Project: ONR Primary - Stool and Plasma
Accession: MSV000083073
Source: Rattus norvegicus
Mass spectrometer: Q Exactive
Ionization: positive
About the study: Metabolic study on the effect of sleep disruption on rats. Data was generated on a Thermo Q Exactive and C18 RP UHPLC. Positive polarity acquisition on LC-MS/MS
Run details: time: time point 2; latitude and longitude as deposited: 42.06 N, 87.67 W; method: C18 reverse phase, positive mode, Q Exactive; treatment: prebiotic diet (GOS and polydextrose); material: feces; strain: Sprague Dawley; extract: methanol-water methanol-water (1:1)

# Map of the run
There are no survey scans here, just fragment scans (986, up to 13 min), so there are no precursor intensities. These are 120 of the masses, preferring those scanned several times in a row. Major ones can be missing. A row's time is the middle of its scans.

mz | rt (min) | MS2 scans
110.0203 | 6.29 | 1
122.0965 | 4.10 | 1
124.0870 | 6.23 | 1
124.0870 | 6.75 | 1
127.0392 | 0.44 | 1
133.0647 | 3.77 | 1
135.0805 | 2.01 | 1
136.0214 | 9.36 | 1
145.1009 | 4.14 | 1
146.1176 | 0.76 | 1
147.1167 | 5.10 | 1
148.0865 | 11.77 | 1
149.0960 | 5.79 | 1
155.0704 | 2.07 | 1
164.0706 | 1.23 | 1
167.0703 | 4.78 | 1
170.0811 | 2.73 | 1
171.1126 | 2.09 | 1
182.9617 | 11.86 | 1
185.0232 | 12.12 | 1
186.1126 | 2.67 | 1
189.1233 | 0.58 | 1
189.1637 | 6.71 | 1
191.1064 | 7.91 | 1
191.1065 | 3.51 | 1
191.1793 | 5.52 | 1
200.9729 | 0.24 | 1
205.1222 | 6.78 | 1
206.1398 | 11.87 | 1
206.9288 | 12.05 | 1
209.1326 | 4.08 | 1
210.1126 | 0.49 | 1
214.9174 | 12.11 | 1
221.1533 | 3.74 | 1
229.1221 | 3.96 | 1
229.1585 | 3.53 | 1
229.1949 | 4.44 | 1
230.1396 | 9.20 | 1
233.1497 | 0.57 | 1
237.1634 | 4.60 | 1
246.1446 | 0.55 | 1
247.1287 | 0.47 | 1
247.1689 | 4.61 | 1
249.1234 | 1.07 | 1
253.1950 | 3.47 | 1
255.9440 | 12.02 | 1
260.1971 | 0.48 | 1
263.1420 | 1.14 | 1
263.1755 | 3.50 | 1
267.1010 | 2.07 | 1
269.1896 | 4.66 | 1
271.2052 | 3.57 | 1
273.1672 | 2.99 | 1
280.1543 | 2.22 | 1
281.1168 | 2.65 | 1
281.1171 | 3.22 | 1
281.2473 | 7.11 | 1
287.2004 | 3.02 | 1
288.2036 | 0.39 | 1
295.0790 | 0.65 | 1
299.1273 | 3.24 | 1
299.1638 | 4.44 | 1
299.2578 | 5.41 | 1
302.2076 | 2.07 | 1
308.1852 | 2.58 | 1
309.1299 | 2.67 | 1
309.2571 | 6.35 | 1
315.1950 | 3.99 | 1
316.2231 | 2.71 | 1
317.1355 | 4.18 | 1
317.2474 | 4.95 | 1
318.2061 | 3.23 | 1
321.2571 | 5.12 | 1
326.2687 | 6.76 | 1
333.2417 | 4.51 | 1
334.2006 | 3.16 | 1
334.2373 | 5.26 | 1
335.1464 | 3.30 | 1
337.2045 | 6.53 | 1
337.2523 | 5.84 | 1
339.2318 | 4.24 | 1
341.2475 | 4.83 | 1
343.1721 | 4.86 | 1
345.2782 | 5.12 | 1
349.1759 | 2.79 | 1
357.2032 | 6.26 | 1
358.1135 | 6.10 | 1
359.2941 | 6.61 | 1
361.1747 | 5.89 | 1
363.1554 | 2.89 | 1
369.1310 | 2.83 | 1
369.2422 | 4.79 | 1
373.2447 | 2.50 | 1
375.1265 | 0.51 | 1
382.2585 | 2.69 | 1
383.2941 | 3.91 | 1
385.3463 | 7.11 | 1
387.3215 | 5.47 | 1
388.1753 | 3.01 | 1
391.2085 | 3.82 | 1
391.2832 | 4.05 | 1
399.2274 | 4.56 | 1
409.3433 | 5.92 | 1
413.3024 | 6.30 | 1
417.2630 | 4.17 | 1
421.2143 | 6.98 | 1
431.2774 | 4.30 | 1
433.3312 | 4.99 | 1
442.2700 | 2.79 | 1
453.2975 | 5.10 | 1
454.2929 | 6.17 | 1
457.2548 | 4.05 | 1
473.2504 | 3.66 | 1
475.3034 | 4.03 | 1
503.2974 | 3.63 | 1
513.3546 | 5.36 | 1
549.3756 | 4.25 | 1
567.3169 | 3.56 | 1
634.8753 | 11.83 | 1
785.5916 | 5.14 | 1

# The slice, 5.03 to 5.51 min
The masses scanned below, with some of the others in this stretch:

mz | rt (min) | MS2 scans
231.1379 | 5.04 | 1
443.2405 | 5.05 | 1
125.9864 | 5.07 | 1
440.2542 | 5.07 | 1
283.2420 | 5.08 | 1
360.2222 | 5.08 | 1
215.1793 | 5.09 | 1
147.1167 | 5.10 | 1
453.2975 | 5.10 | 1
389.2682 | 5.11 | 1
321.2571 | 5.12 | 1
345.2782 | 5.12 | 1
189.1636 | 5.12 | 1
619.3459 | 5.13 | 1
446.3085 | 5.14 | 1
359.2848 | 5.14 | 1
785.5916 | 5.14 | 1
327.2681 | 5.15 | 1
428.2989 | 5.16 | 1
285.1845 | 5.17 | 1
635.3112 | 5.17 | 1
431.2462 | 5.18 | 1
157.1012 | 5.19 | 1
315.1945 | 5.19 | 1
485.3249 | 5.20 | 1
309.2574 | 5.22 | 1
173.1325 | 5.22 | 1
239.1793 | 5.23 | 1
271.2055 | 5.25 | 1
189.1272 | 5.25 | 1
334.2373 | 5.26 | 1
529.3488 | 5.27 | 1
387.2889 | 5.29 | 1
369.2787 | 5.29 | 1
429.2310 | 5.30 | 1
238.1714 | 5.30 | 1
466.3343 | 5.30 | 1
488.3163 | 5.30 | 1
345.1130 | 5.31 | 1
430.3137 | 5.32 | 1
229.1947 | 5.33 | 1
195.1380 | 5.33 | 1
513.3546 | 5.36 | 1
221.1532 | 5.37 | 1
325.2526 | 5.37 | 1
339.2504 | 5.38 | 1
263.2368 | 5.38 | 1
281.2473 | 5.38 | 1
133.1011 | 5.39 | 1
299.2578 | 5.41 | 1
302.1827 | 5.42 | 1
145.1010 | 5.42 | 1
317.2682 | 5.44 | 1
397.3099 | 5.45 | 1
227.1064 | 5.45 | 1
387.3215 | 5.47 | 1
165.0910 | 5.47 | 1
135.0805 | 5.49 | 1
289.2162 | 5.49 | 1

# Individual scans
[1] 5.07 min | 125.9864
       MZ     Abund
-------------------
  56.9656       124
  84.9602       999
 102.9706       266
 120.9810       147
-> Likely calcium adduct ion: CaC3H4NO2+.

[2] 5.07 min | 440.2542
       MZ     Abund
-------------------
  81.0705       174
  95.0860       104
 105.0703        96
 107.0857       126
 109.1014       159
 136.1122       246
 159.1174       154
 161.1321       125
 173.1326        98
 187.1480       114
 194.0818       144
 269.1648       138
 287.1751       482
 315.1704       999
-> Tentative composition C25H34N3O4+. This spectrum alone may not be enough to confirm it.
Fragment ions:
315.1704: C18H23N2O3+
287.1751: C17H23N2O2+
269.1648: C17H21N2O+
194.0818: C10H12NO3+
187.1480: C14H19+
173.1326: C13H17+
161.1321: C12H17+
159.1174: C12H15+
136.1122: C9H14N+
109.1014: C8H13+
107.0857: C8H11+
105.0703: C8H9+
95.0860: C7H11+
81.0705: C6H9+

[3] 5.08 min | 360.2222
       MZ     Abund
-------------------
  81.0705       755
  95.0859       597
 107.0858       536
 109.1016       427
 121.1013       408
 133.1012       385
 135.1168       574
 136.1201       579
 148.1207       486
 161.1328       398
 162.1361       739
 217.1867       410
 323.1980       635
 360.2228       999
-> Small ions: 161.1328 C12H17+, 135.1168 C10H15+, 133.1012 C10H13+, 121.1013 C9H13+, 109.1016 C8H13+, 107.0858 C8H11+, 95.0859 C7H11+, 81.0705 C6H9+.

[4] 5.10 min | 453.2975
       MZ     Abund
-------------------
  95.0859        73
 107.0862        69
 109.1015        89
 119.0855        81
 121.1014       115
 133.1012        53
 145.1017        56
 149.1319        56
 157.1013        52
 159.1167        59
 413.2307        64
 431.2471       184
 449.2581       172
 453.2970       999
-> Tentative composition C27H42NaO4+. This ion alone may not settle the call.
Fragment ions:
453.2970: C27H42NaO4+ (precursor)
159.1167: C12H15+
157.1013: C12H13+
149.1319: C11H17+
145.1017: C11H13+
133.1012: C10H13+
121.1014: C9H13+
119.0855: C9H11+
109.1015: C8H13+
107.0862: C8H11+
95.0859: C7H11+

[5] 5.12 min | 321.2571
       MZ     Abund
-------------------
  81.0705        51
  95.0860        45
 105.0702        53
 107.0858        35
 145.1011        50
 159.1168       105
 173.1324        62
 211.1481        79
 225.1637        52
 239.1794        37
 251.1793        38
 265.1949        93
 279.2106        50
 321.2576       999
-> Tentative composition C24H33+. This scan alone may not settle the call.
Fragment ions:
321.2576: C24H33+ (precursor)
279.2106: C21H27+
265.1949: C20H25+
251.1793: C19H23+
239.1794: C18H23+
225.1637: C17H21+
211.1481: C16H19+
173.1324: C13H17+
159.1168: C12H15+
145.1011: C11H13+
107.0858: C8H11+
105.0702: C8H9+
95.0860: C7H11+
81.0705: C6H9+
Structure candidates for C24H36O2 [M+H-2H2O]+, most likely first:
CC12CCC(O)CC1=CC(O)C1C2CCC2(C)C(C3=CCCC3)CCC12 0.26
CC#CC(C)(O)C1CCC2C3CC=C4CC(O)CCC4(C)C3CCC21C 0.05
CC12CCC(C3=CCCC3)CC1=CC(O)C1C2CCC2(C)C(O)CCC12 0.05
C=CCC1(O)CC2C3CC=C4CC(O)CCC4(C)C3CCC2(C)C1=CC 0.03
none of these 0.61

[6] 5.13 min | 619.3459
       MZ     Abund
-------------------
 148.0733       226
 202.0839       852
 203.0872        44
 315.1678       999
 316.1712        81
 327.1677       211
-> [M+Na]+ of C33H48N4O6, probably Stercobilinogen, CCC1C(=O)NC(Cc2[nH]c(Cc3[nH]c(CC4NC(=O)C(C)C4CC)c(C)c3CCC(=O)O)c(CCC(=O)O)c2C)C1C.
Fragment ions:
202.0839: C10H13NNaO2+
148.0733: C7H11NNaO+
Structure candidates for C33H48N4O6 [M+Na]+, most likely first:
Stercobilinogen, CCC1C(=O)NC(Cc2[nH]c(Cc3[nH]c(CC4NC(=O)C(C)C4CC)c(C)c3CCC(=O)O)c(CCC(=O)O)c2C)C1C 0.77
none of these 0.23

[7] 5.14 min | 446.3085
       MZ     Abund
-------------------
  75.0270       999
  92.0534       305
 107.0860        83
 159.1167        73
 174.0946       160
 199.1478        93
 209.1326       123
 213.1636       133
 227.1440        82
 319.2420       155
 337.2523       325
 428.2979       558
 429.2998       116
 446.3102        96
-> Tentatively CSCCNC(=O)CCC(C)C1CCC2C3C(O)CC4CC(O)CCC4(C)C3CC(O)C12C (C27H47NO4S, [M+H-2H2O]+).
Fragment ions:
446.3102: C27H44NO2S+ (precursor)
428.2979: C27H42NOS+
337.2523: C24H33O+
319.2420: C24H31+
227.1440: C16H19O+
213.1636: C16H21+
209.1326: C16H17+
199.1478: C15H19+
174.0946: C8H16NOS+
159.1167: C12H15+
107.0860: C8H11+
92.0534: C3H10NS+
75.0270: C3H7S+
Structure candidates for C27H47NO4S [M+H-2H2O]+, most likely first:
CSCCNC(=O)CCC(C)C1CCC2C3C(O)CC4CC(O)CCC4(C)C3CC(O)C12C 0.67
none of these 0.33

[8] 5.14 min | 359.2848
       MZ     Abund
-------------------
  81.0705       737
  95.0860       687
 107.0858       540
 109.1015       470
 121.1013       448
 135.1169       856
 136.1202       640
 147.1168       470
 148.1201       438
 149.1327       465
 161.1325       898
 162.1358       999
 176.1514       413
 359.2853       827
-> Small ions: 149.1327 C11H17+, 147.1168 C11H15+, 135.1169 C10H15+, 121.1013 C9H13+, 109.1015 C8H13+, 107.0858 C8H11+, 95.0860 C7H11+, 81.0705 C6H9+.

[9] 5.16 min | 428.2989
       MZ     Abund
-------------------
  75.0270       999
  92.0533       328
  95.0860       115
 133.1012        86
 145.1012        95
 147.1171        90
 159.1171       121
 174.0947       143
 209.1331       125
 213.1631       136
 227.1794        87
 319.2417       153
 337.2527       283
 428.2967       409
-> Tentative composition C27H42NOS+.
Fragment ions:
428.2967: C27H42NOS+ (precursor)
337.2527: C24H33O+
319.2417: C24H31+
227.1794: C17H23+
213.1631: C16H21+
209.1331: C16H17+
174.0947: C8H16NOS+
159.1171: C12H15+
147.1171: C11H15+
145.1012: C11H13+
133.1012: C10H13+
95.0860: C7H11+
92.0533: C3H10NS+
75.0270: C3H7S+
Structure candidates for C27H45NO3S [M+H-2H2O]+, most likely first:
CSCCNC(=O)CCC(C)C1CCC2C3C=CC4CC(O)CCC4(C)C3CC(O)C12C (in silico) 0.19
none of these 0.81

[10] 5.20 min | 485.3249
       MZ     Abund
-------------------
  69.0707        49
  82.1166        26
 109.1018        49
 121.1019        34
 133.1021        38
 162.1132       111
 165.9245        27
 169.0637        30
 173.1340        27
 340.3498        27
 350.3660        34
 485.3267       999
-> Tentative composition C30H45O5+. This scan alone may not settle the call.

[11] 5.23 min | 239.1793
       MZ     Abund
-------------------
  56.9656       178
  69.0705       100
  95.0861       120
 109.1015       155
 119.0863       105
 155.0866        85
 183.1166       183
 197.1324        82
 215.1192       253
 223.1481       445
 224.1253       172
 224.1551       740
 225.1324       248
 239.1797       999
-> Tentative composition C18H23+.

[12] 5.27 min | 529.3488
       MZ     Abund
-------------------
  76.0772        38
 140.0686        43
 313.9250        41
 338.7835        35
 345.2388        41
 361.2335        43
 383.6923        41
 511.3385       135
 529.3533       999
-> Tentative composition C30H50NaO6+.

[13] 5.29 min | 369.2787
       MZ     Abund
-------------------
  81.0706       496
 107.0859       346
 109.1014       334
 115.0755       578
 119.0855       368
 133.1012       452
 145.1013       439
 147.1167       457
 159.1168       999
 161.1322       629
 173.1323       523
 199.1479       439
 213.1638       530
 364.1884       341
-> Ranked ion formulas (unconfirmed): C25H37O2+ 0.80. Assuming C25H37O2+: fragment formulas: 213.1638 C16H21+, 199.1479 C15H19+, 173.1323 C13H17+, 161.1322 C12H17+, 159.1168 C12H15+, 147.1167 C11H15+, 145.1013 C11H13+, 133.1012 C10H13+, 119.0855 C9H11+, 115.0755 C6H11O2+, 109.1014 C8H13+, 107.0859 C8H11+, 81.0706 C6H9+.

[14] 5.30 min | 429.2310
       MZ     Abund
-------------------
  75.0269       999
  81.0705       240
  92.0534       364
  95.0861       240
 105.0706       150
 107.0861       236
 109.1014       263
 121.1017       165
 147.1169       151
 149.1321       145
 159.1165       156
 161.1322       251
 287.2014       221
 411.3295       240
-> Small ions: 161.1322 C12H17+, 159.1165 C12H15+, 149.1321 C11H17+, 147.1169 C11H15+, 121.1017 C9H13+, 109.1014 C8H13+, 107.0861 C8H11+, 95.0861 C7H11+, 81.0705 C6H9+. Ranked ion formulas (unconfirmed): C23H33N4O2S+ 0.17.

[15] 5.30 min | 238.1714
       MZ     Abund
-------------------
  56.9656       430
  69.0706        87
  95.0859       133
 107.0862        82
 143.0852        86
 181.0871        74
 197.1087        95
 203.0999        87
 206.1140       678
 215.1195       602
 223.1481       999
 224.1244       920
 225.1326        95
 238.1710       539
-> No confident match or formula.

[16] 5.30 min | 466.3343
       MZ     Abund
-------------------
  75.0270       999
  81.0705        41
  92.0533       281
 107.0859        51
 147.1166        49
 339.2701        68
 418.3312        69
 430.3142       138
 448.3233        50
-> Tentatively CSCCNC(=O)CCC(C)C1CCC2C3CCC4CC(O)CCC4(C)C3CC(O)C12C or a related isomer (C27H47NO3S, [M+H]+). Likely class: Steroids and steroid derivatives.
Fragment ions:
448.3233: C27H46NO2S+
430.3142: C27H44NOS+
418.3312: C26H44NO3+
147.1166: C11H15+
107.0859: C8H11+
92.0533: C3H10NS+
81.0705: C6H9+
75.0270: C3H7S+
Structure candidates for C27H47NO3S [M+H]+, most likely first:
CSCCNC(=O)CCC(C)C1CCC2C3CCC4CC(O)CCC4(C)C3CC(O)C12C 0.31
CSCCNC(=O)CCC(C)C1CCC2C3C(O)CC4CC(O)CCC4(C)C3CCC12C 0.19
none of these 0.50

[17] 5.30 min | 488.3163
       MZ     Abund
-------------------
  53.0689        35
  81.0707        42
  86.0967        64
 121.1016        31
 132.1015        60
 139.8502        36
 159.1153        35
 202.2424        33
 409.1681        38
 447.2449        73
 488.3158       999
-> Appears at about the same time as scan 16, and the two masses fit one molecule, C27H47NO3S, as [M+H]+ there and [M+Na]+ here. The ion is then C27H47NNaO3S+.
Fragment ions:
488.3158: C27H47NNaO3S+ (precursor)
132.1015: C6H14NO2+
121.1016: C9H13+
86.0967: C5H12N+
81.0707: C6H9+

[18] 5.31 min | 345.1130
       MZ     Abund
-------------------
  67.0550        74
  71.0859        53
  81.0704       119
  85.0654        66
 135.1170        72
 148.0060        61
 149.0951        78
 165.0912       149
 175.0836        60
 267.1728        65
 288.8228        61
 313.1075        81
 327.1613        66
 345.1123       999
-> Tentatively CC1(C(=O)NNC(=O)C23CC4CC(CC(C4)C2)C3)CC1(Cl)Cl (C16H22Cl2N2O2, [M+H]+). This scan alone may not settle the call.
Fragment ions:
345.1123: C16H23Cl2N2O2+ (precursor)
165.0912: C10H13O2+
135.1170: C10H15+
85.0654: C5H9O+
81.0704: C6H9+
71.0859: C5H11+
67.0550: C5H7+
Structure candidates for C16H22Cl2N2O2 [M+H]+, most likely first:
CC1(C(=O)NNC(=O)C23CC4CC(CC(C4)C2)C3)CC1(Cl)Cl 0.53
none of these 0.47

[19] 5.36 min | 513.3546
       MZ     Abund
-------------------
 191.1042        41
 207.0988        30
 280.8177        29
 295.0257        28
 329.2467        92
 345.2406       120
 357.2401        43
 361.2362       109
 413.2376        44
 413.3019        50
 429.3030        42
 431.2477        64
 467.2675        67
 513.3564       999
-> Likely formula C30H50O5 ([M+Na]+, ion C30H50NaO5+).
Fragment ions:
513.3564: C30H50NaO5+ (precursor)
413.3019: C25H42NaO3+
361.2362: C20H34NaO4+
357.2401: C21H34NaO3+
345.2406: C20H34NaO3+
207.0988: C10H16NaO3+
191.1042: C10H16NaO2+

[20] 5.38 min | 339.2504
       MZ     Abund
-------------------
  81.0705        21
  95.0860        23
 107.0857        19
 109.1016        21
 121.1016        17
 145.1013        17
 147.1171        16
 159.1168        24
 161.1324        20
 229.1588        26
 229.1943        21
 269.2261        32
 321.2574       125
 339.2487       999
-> Small ions: 121.1016 C9H13+, 109.1016 C8H13+, 107.0857 C8H11+, 95.0860 C7H11+, 81.0705 C6H9+.

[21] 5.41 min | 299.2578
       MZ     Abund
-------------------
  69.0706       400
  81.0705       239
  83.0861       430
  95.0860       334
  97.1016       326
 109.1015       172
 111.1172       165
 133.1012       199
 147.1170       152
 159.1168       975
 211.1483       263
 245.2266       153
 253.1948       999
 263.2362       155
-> Tentative composition C18H35O3+.
Fragment ions:
263.2362: C18H31O+
245.2266: C18H29+
159.1168: C12H15+
147.1170: C11H15+
133.1012: C10H13+
111.1172: C8H15+
109.1015: C8H13+
97.1016: C7H13+
95.0860: C7H11+
83.0861: C6H11+
81.0705: C6H9+
69.0706: C5H9+
Structure candidates for C18H34O3 [M+H]+, most likely first:
FA 18:1+1O, CCCCCCCCC1OC1CCCCCCCC(=O)O 0.07
none of these 0.93

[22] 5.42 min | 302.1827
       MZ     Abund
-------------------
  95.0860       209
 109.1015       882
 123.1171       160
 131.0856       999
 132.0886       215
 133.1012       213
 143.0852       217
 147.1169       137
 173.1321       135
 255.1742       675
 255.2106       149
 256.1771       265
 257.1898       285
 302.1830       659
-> Likely formula C19H24O3 ([M+H]+, ion C19H25O3+). The selected precursor is its M+1 isotope peak.

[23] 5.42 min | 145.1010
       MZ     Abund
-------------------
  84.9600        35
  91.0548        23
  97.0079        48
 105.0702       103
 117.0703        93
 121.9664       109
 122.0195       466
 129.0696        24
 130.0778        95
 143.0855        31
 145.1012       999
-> Ion formula C11H13+; adduct and structure open.

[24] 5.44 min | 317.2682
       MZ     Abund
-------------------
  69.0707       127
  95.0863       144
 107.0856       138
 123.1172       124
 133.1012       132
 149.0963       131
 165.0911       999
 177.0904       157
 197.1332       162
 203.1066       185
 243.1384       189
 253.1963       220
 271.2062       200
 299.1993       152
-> Likely formula C18H36O4 ([M+H]+, ion C18H37O4+).

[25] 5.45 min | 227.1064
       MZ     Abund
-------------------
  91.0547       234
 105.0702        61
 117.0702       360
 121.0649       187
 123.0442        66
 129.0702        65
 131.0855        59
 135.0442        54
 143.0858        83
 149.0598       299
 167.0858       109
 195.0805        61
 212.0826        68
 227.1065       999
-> Tentatively Pinosylvin methyl ether, COc1cc(O)cc(C=Cc2ccccc2)c1 (C15H14O2, [M+H]+). Likely class: Stilbenes.
Fragment ions:
227.1065: C15H15O2+ (precursor)
212.0826: C14H12O2+•
195.0805: C14H11O+
167.0858: C13H11+
149.0598: C9H9O2+
143.0858: C11H11+
135.0442: C8H7O2+
131.0855: C10H11+
129.0702: C10H9+
123.0442: C7H7O2+
121.0649: C8H9O+
117.0702: C9H9+
105.0702: C8H9+
91.0547: C7H7+
Structure candidates for C15H14O2 [M+H]+, most likely first:
Pinosylvin methyl ether, COc1cc(O)cc(C=Cc2ccccc2)c1 0.65
C=C1C(OC)=CC(=O)C1C=Cc1ccccc1 0.04
5-methoxy-2-[(E)-2-phenylethenyl]phenol, COc1ccc(C=Cc2ccccc2)c(O)c1 0.03
none of these 0.28

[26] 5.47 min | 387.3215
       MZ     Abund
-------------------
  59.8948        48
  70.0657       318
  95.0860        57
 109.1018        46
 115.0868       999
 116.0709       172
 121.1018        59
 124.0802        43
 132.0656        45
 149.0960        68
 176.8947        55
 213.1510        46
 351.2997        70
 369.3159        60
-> Tentatively 3-hydroxyhexadecanoyl ornithine, CCCCCCCCCCCCCC(O)CC(=O)NC(CCCN)C(=O)O or a related isomer (C21H42N2O4, [M+H]+). Likely class: Carboxylic acids and derivatives.
Fragment ions:
351.2997: C21H39N2O2+
149.0960: C10H13O+
132.0656: C5H10NO3+
121.1018: C9H13+
116.0709: C5H10NO2+
115.0868: C5H11N2O+
109.1018: C8H13+
95.0860: C7H11+
70.0657: C4H8N+

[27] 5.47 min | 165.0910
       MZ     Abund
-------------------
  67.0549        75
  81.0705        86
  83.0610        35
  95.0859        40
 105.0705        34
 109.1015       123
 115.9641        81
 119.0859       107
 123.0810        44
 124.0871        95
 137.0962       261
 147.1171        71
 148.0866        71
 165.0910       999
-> Ion formula C10H13O2+; adduct and structure open. This scan alone may not settle the call.
Fragment ions:
165.0910: C10H13O2+ (precursor)
137.0962: C9H13O+
123.0810: C8H11O+
119.0859: C9H11+
109.1015: C8H13+
105.0705: C8H9+
95.0859: C7H11+
81.0705: C6H9+
67.0549: C5H7+
Structure candidates for C10H12O2 [M+H]+, most likely first:
CC1=C2CCC(C)C=C2OC1=O 0.14
2,4,6-trimethylbenzoic acid, Cc1cc(C)c(C(=O)O)c(C)c1 0.07
3,5,5-trimethyl-4H-cyclopenta[b]furan-2-one, CC1=C2CC(C)(C)C=C2OC1=O 0.03
3,7-dimethyl-5,6-dihydro-4H-1-benzofuran-2-one, CC1=C2OC(=O)C(C)=C2CCC1 0.03
none of these 0.73

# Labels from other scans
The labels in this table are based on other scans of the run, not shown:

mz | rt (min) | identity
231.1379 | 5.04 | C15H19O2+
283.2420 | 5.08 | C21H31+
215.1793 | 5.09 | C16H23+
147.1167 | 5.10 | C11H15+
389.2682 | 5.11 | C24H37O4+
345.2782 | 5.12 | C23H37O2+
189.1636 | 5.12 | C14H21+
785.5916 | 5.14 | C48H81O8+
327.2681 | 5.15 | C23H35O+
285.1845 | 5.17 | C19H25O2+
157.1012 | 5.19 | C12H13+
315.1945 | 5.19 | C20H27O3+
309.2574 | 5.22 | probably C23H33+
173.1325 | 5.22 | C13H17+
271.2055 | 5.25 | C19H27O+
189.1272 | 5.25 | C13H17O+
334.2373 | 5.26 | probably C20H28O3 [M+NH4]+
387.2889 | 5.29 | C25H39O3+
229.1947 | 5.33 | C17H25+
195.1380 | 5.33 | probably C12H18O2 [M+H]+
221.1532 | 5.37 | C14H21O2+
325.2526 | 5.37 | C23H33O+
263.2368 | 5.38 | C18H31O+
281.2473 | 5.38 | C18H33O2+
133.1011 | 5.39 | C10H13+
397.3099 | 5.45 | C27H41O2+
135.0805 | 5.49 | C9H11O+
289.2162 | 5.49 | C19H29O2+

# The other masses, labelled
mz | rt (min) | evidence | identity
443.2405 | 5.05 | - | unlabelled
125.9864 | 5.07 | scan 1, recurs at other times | probably a calcium adduct ion (perhaps background, or a peak's tail)
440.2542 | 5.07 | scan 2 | tentatively C25H34N3O4+
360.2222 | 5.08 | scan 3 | unlabelled
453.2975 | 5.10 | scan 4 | tentatively C27H42NaO4+
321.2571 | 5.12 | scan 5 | tentatively C24H33+
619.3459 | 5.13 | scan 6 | likely Stercobilinogen, C33H48N4O6 [M+Na]+
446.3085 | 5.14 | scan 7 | tentatively CSCCNC(=O)CCC(C)C1CCC2C3C(O)CC4CC(O)CCC4(C)C3CC(O)C12C, C27H47NO4S [M+H-2H2O]+
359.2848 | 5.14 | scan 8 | unlabelled
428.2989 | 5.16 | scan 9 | tentatively C27H42NOS+
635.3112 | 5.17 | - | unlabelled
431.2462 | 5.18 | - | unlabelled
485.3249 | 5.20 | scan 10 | tentatively C30H45O5+
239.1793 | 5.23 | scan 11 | tentatively C18H23+
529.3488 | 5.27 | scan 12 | tentatively C30H50NaO6+
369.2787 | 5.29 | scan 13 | unlabelled
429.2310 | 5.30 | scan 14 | unlabelled
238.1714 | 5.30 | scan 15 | unlabelled
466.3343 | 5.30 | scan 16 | tentatively CSCCNC(=O)CCC(C)C1CCC2C3CCC4CC(O)CCC4(C)C3CC(O)C12C or an isomer, C27H47NO3S [M+H]+
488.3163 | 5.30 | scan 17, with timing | probably [M+Na]+ of the molecule that gives 466.3343 (C27H47NO3S)
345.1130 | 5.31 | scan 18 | tentatively CC1(C(=O)NNC(=O)C23CC4CC(CC(C4)C2)C3)CC1(Cl)Cl, C16H22Cl2N2O2 [M+H]+
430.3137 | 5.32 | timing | probably [M+H-2H2O]+ of the molecule that gives 466.3343 (C27H47NO3S)
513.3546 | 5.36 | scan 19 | probably C30H50O5 [M+Na]+
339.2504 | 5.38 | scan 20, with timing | probably [M+Na]+ of the molecule that gives 317.2682 (C18H36O4)
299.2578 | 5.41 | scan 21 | tentatively C18H35O3+
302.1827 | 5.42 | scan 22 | perhaps an isotope peak of C19H25O3+
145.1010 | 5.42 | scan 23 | probably C11H13+
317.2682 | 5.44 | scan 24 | probably C18H36O4 [M+H]+
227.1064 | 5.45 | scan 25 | tentatively Pinosylvin methyl ether, C15H14O2 [M+H]+
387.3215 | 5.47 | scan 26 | tentatively 3-hydroxyhexadecanoyl ornithine or an isomer, C21H42N2O4 [M+H]+
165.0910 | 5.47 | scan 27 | probably C10H13O2+

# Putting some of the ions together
- At 5.30 min, 3 masses probably come from one molecule, tentatively CSCCNC(=O)CCC(C)C1CCC2C3CCC4CC(O)CCC4(C)C3CC(O)C12C or an isomer (C27H47NO3S): 466.3343 [M+H]+, 488.3163 [M+Na]+ and 430.3137 [M+H-2H2O]+.
- At 5.44 min, 2 masses probably come from one molecule, C18H36O4: 317.2682 [M+H]+ and 339.2504 [M+Na]+.